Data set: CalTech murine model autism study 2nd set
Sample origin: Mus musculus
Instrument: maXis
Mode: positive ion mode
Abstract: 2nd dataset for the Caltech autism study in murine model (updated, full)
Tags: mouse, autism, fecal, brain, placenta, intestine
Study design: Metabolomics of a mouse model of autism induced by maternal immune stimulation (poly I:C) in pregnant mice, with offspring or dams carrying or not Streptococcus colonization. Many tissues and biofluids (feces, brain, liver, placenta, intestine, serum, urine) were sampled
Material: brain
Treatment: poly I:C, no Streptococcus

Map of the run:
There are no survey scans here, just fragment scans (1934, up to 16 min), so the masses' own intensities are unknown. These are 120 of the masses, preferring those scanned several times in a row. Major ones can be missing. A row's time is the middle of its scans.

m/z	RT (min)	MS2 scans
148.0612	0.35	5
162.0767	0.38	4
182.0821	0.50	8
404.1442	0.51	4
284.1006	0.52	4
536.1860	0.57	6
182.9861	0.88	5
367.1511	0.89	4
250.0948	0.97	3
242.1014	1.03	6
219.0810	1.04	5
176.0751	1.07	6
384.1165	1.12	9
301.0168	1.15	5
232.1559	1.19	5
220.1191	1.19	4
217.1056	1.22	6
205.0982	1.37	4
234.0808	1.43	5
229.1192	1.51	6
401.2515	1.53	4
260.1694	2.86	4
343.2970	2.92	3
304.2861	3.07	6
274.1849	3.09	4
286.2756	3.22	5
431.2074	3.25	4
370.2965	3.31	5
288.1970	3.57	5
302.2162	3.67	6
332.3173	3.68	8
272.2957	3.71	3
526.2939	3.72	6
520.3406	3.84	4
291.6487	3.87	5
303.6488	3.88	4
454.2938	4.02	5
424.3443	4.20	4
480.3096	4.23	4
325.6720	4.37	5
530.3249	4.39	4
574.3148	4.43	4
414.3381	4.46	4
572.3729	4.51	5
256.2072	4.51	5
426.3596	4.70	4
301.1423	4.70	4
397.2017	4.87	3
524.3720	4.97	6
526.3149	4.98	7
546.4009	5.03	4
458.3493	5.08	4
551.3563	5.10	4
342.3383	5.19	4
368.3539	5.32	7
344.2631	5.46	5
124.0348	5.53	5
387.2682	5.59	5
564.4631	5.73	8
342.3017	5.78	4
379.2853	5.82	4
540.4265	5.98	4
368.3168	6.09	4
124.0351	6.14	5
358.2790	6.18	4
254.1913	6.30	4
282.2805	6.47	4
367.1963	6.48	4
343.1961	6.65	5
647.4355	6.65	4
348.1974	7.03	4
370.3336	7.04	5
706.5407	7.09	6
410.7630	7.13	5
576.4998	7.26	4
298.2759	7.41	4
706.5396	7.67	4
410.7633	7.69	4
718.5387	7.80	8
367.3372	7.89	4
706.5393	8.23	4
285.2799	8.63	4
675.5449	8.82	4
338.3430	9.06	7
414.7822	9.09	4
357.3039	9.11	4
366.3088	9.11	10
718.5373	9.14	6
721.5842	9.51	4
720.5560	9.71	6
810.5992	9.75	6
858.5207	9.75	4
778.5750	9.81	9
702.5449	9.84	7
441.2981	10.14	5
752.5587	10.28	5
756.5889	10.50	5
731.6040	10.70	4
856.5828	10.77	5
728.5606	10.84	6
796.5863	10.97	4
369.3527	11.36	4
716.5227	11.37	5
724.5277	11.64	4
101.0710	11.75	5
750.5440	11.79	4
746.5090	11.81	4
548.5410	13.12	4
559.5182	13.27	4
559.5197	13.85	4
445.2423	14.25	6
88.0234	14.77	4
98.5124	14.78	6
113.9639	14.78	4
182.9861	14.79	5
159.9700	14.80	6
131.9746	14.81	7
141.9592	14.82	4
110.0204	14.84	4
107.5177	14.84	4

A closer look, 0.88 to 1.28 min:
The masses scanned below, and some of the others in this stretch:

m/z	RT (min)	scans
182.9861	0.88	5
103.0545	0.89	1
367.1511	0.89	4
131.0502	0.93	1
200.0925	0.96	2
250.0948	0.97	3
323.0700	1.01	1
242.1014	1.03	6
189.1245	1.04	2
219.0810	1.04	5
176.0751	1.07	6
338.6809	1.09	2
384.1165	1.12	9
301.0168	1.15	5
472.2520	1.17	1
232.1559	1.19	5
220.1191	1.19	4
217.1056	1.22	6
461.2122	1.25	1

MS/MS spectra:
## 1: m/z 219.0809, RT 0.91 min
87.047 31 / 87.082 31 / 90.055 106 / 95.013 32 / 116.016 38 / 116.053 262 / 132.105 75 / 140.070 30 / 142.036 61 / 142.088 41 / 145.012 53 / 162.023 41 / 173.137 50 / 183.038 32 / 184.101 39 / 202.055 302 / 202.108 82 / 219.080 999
C8H15N2O3S+; most likely C8H14N2O3S as [M+H]+. No structure assigned. Likely class: Carboxylic acids and derivatives. This scan alone may not settle the call.
Peak formulas, by exact mass: 219.080: C8H15N2O3S+ (precursor); 202.055: C8H12NO3S+ loss of NH3; 162.023: C5H8NO3S+ loss of C3H7N; 142.088: C7H12NO2+ loss of CH3NOS; 116.053: C5H10NS+ loss of C3H5NO3; 95.013: C5H3O2+; 90.055: C3H8NO2+ loss of C5H7NOS

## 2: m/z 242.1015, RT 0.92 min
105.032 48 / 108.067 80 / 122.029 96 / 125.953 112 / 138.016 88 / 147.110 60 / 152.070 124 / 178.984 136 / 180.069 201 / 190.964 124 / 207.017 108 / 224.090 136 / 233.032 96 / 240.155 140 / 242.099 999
Tentative composition C9H17NNaO5+. Another ion of the same compound would help confirm this.

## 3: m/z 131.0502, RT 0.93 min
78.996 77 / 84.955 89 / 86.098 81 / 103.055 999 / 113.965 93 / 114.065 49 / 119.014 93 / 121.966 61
The ion is C9H7O+.
Structure candidates for C9H8O2 [M+H-H2O]+, most likely first: 46% Cinnamic acid, O=C(O)C=Cc1ccccc1; 54% not listed
Peak formulas, by exact mass: 103.055: C8H7+ loss of CO

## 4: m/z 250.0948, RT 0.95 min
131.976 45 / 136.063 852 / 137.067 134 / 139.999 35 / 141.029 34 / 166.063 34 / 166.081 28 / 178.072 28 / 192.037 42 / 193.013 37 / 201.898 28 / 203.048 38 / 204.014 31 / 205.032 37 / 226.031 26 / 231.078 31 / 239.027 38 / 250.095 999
Tentative composition C10H12N5O3+. This scan alone may not settle the call.
Peak formulas, by exact mass: 250.095: C10H12N5O3+ (precursor); 136.063: C5H6N5+ loss of C5H6O3

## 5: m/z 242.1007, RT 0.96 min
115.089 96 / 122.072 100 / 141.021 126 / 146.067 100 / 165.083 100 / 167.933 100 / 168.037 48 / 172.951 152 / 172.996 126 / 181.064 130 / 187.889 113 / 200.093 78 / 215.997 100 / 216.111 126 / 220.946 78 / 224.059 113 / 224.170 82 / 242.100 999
Tentative composition C9H17NNaO5+. Another ion of the same compound would help confirm this.

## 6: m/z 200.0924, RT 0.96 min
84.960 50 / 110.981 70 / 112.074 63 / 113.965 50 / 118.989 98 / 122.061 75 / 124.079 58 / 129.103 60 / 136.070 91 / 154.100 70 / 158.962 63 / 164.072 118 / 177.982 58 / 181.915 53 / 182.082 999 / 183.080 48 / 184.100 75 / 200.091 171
C9H14NO4+; most likely C9H13NO4 as [M+H]+. No structure assigned.
Peak formulas, by exact mass: 200.091: C9H14NO4+ (precursor); 182.082: C9H12NO3+ loss of H2O; 164.072: C9H10NO2+ loss of 2 H2O; 122.061: C7H8NO+ loss of C2H6O3

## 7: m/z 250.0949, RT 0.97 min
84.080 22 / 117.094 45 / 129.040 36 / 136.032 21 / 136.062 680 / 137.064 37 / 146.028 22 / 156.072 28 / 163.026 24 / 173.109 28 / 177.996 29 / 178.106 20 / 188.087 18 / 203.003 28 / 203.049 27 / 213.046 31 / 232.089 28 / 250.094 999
Tentative composition C10H12N5O3+. This scan alone may not settle the call.
Peak formulas, by exact mass: 250.094: C10H12N5O3+ (precursor); 136.062: C5H6N5+ loss of C5H6O3

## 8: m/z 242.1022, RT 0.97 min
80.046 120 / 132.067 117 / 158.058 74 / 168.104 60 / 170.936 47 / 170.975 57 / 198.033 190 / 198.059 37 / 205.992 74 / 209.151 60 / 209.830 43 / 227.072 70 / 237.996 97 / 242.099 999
Tentative composition C9H17NNaO5+. Another ion of the same compound would help confirm this.

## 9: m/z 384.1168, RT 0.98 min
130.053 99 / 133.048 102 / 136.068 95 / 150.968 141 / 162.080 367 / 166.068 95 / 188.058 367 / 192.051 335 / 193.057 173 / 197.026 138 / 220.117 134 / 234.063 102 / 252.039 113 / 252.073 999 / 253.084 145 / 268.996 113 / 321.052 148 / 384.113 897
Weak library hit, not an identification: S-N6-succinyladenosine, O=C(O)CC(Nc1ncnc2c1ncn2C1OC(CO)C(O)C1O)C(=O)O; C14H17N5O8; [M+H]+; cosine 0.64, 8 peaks. Losses from the precursor: C5H8O4 to 252.073.

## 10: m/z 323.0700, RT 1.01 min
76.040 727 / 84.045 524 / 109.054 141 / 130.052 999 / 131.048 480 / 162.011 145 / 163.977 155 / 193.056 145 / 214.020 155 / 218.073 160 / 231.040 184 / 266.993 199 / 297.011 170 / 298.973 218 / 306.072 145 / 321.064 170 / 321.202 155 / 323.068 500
By mass alone: 84.045 C4H6NO+, 76.040 C2H6NO2+.

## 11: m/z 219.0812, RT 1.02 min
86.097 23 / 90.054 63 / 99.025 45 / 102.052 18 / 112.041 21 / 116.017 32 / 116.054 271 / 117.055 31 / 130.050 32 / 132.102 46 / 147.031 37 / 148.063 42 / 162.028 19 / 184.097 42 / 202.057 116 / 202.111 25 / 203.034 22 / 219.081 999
C8H15N2O3S+; most likely C8H14N2O3S as [M+H]+. No structure assigned. Likely class: Carboxylic acids and derivatives. This scan alone may not settle the call.
Peak formulas, by exact mass: 219.081: C8H15N2O3S+ (precursor); 148.063: C8H8N2O+•; 132.102: C6H14NO2+ loss of C2HNOS; 130.050: C5H8NO3+ loss of C3H7NS; 116.054: C5H10NS+ loss of C3H5NO3; 116.017: C4H6NOS+ loss of C4H9NO2; 86.097: C5H12N+ loss of C3H3NO3S

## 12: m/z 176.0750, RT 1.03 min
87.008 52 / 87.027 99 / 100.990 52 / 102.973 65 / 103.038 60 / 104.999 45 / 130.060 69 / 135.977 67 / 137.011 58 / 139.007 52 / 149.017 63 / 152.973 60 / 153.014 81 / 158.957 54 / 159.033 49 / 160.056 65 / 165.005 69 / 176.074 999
Tentative composition C7H14NO2S+. This scan alone may not settle the call.

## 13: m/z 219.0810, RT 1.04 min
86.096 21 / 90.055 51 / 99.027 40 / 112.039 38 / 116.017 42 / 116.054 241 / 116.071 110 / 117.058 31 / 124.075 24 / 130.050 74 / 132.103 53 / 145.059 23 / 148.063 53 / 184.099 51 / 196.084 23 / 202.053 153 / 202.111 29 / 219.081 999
C8H15N2O3S+; most likely C8H14N2O3S as [M+H]+. No structure assigned. Likely class: Carboxylic acids and derivatives. This scan alone may not settle the call.
Structure candidates for C8H14N2O3S [M+H]+, most likely first: 10% CC1(C)NC(C(=O)NCC(=O)O)CS1 (in silico); 4% C=CCSCC(N)C(=O)NCC(=O)O (in silico); 86% not listed
Peak formulas, by exact mass: 219.081: C8H15N2O3S+ (precursor); 202.053: C8H12NO3S+ loss of NH3; 148.063: C8H8N2O+•; 132.103: C6H14NO2+ loss of C2HNOS; 130.050: C5H8NO3+ loss of C3H7NS; 116.071: C5H10NO2+ loss of C3H5NOS; 116.054: C5H10NS+ loss of C3H5NO3; 116.017: C4H6NOS+ loss of C4H9NO2; 112.039: C5H6NO2+ loss of C3H9NOS; 99.027: C5H7S+ loss of C3H8N2O3; 90.055: C3H8NO2+ loss of C5H7NOS; 86.096: C5H12N+ loss of C3H3NO3S

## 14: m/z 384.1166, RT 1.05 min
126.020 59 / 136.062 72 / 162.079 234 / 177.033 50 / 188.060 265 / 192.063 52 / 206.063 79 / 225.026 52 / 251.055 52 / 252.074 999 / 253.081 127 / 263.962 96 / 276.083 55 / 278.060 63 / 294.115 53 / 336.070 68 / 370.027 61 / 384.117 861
Likely S-N6-succinyladenosine, O=C(O)CC(Nc1ncnc2c1ncn2C1OC(CO)C(O)C1O)C(=O)O (C14H17N5O8, [M+H]+).
Structure candidates for C14H17N5O8 [M+H]+, most likely first: 84% S-N6-succinyladenosine, O=C(O)CC(Nc1ncnc2c1ncn2C1OC(CO)C(O)C1O)C(=O)O; 16% not listed
Peak formulas, by exact mass: 384.117: C14H18N5O8+ (precursor); 276.083: C9H14N3O7+ loss of C5H4N2O; 252.074: C9H10N5O4+ (piece *n1cnc2c(NC(CC(=O)O)C(=O)O)ncnc21); 225.026: C7H5N4O5+ loss of C7H13NO3; 192.063: C5H10N3O5+ loss of C9H8N2O3; 188.060: C10H8N2O2+•; 162.079: C7H8N5+; 136.062: C5H6N5+ protonated adenine; 126.020: C5H4NO3+

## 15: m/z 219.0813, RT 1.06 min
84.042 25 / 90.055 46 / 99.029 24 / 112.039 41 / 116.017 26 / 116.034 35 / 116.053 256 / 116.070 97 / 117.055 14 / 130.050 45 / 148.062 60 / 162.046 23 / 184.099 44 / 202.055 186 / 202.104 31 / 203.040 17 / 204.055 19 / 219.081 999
C8H15N2O3S+; most likely C8H14N2O3S as [M+H]+. No structure assigned. Likely class: Carboxylic acids and derivatives. This scan alone may not settle the call.
Structure candidates for C8H14N2O3S [M+H]+, most likely first: 10% CC1(C)NC(C(=O)NCC(=O)O)CS1 (in silico); 4% C=CCSCC(N)C(=O)NCC(=O)O (in silico); 86% not listed
Peak formulas, by exact mass: 219.081: C8H15N2O3S+ (precursor); 202.055: C8H12NO3S+ loss of NH3; 130.050: C5H8NO3+ loss of C3H7NS; 116.053: C5H10NS+ loss of C3H5NO3; 116.034: C4H6NO3+ loss of C4H9NS; 116.017: C4H6NOS+ loss of C4H9NO2; 112.039: C5H6NO2+ loss of C3H9NOS; 90.055: C3H8NO2+ loss of C5H7NOS

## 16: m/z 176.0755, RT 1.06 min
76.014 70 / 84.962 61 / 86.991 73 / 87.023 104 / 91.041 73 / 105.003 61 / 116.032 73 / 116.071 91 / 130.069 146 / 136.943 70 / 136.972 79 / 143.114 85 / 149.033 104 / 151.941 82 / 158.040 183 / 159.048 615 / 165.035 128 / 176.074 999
C7H14NO2S+; most likely C7H13NO2S as [M+H]+. No structure assigned. This scan alone may not settle the call.
Peak formulas, by exact mass: 176.074: C7H14NO2S+ (precursor); 159.048: C7H11O2S+ loss of NH3; 130.069: C6H12NS+ loss of CH2O2; 116.071: C5H10NO2+ loss of C2H4S; 91.041: C6H5N+•; 86.991: C3H3OS+ loss of C4H11NO

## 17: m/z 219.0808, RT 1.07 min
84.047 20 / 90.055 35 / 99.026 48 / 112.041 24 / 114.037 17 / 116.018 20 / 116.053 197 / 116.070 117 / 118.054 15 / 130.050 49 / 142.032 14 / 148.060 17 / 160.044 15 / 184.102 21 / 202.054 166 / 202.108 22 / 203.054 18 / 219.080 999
C8H15N2O3S+; most likely C8H14N2O3S as [M+H]+. No structure assigned. Likely class: Carboxylic acids and derivatives.
Structure candidates for C8H14N2O3S [M+H]+, most likely first: 11% CC1(C)NC(C(=O)NCC(=O)O)CS1 (in silico); 5% C=CCSCC(N)C(=O)NCC(=O)O (in silico); 84% not listed
Peak formulas, by exact mass: 219.080: C8H15N2O3S+ (precursor); 202.054: C8H12NO3S+ loss of NH3; 160.044: C6H10NO2S+ loss of C2H5NO; 142.032: C6H8NOS+ loss of C2H7NO2; 130.050: C5H8NO3+ loss of C3H7NS; 116.070: C5H10NO2+ loss of C3H5NOS; 116.053: C5H10NS+ loss of C3H5NO3; 116.018: C4H6NOS+ loss of C4H9NO2; 114.037: C5H8NS+ loss of C3H7NO3; 99.026: C5H7S+ loss of C3H8N2O3; 90.055: C3H8NO2+ loss of C5H7NOS

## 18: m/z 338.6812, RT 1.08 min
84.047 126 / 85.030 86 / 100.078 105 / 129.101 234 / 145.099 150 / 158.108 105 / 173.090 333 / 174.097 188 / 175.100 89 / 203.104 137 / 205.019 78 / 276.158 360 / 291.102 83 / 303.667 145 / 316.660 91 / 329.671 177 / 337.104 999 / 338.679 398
By mass alone: 85.030 C4H5O2+.

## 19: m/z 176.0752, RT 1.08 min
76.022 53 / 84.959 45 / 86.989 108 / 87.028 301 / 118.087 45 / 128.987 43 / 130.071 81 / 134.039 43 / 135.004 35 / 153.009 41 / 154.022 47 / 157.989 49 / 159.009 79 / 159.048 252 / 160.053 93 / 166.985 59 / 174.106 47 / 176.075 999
C7H14NO2S+; most likely C7H13NO2S as [M+H]+. No structure assigned.

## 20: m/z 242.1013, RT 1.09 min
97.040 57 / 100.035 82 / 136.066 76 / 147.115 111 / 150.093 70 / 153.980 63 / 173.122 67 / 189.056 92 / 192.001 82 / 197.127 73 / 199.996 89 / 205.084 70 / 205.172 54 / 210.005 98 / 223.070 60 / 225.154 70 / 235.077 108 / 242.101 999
The ion is C9H17NNaO5+. Another ion of the same compound would help confirm this.

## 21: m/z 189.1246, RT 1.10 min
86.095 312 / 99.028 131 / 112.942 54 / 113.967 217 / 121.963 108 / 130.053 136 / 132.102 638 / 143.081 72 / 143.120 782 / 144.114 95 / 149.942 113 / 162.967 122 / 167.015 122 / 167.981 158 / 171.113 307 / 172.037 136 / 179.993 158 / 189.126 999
Losses from the precursor: CH2O2 to 143.120. By mass alone: 143.120 C7H15N2O+.

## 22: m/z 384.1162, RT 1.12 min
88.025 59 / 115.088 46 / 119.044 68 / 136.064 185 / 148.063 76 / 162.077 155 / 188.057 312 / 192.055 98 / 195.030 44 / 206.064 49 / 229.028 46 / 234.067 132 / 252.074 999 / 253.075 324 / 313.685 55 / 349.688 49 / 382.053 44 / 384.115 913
Likely S-N6-succinyladenosine, O=C(O)CC(Nc1ncnc2c1ncn2C1OC(CO)C(O)C1O)C(=O)O (C14H17N5O8, [M+H]+). Likely class: Purine nucleosides.
Structure candidates for C14H17N5O8 [M+H]+, most likely first: 76% S-N6-succinyladenosine, O=C(O)CC(Nc1ncnc2c1ncn2C1OC(CO)C(O)C1O)C(=O)O; 24% not listed
Peak formulas, by exact mass: 384.115: C14H18N5O8+ (precursor); 252.074: C9H10N5O4+ (piece *n1cnc2c(NC(CC(=O)O)C(=O)O)ncnc21); 162.077: C6H12NO4+

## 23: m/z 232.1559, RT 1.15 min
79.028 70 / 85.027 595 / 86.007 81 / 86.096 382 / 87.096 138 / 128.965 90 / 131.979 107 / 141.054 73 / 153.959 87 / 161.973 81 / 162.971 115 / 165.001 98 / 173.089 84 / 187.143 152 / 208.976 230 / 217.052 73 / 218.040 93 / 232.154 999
Tentative composition C11H22NO4+.

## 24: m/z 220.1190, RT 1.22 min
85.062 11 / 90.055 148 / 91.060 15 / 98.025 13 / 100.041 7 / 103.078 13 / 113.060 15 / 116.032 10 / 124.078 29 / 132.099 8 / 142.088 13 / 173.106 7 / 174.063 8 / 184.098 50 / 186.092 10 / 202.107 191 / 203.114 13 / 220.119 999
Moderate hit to pantothenic acid, CC(C)(CO)C(O)C(=O)NCCC(=O)O; C9H17NO5 as [M+H]+. The formula is firmer than the structure. (Organic oxygen compounds / Organooxygen compounds).
Peak formulas, by exact mass: 220.119: C9H18NO5+ (precursor); 202.107: C9H16NO4+ loss of H2O; 184.098: C9H14NO3+ loss of 2 H2O; 142.088: C7H12NO2+ loss of C2H6O3; 113.060: C6H9O2+ loss of C3H9NO3; 100.041: C4H6NO2+ loss of C5H12O3; 98.025: C4H4NO2+; 90.055: C3H8NO2+ loss of C6H10O3

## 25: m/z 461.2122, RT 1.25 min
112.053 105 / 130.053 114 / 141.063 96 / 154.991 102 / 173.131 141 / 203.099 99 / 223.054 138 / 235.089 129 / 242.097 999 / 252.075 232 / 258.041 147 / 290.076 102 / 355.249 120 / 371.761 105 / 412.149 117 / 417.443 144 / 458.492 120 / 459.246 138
Appears at about the same time as scan 24, and the two masses fit one molecule, C9H17NO5, as [M+H]+ there and [2M+Na]+ here. The ion is then C18H34N2NaO10+.
Peak formulas, by exact mass: 242.097: C18H12N+; 235.089: C15H11N2O+; 141.063: C4H10N2NaO2+; 130.053: C8H6N2+•

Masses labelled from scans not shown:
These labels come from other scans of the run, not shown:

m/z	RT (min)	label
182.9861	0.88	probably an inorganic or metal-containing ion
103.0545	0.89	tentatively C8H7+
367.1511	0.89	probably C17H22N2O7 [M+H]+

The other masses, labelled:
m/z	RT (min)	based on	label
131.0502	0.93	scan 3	C9H7O+
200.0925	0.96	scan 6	probably C9H13NO4 [M+H]+
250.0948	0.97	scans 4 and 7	tentatively C10H12N5O3+
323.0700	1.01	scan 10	unassigned
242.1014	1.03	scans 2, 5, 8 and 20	tentatively C9H17NNaO5+
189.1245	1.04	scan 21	unassigned
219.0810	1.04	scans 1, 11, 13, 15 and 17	probably C8H14N2O3S [M+H]+
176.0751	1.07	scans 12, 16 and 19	probably C7H13NO2S [M+H]+
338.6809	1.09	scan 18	unassigned
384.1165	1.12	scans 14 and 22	likely S-N6-succinyladenosine, C14H17N5O8 [M+H]+
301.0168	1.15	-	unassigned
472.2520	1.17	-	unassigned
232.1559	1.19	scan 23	tentatively C11H22NO4+
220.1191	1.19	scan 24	tentatively pantothenic acid or an isomer, C9H17NO5 [M+H]+
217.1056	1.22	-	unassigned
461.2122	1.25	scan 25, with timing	probably [2M+Na]+ of the molecule that gives 220.1191 (tentatively pantothenic acid or an isomer)

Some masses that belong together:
- At 1.19 min, 2 masses probably come from one molecule, tentatively pantothenic acid or an isomer (C9H17NO5): 220.1191 [M+H]+ and 461.2122 [2M+Na]+.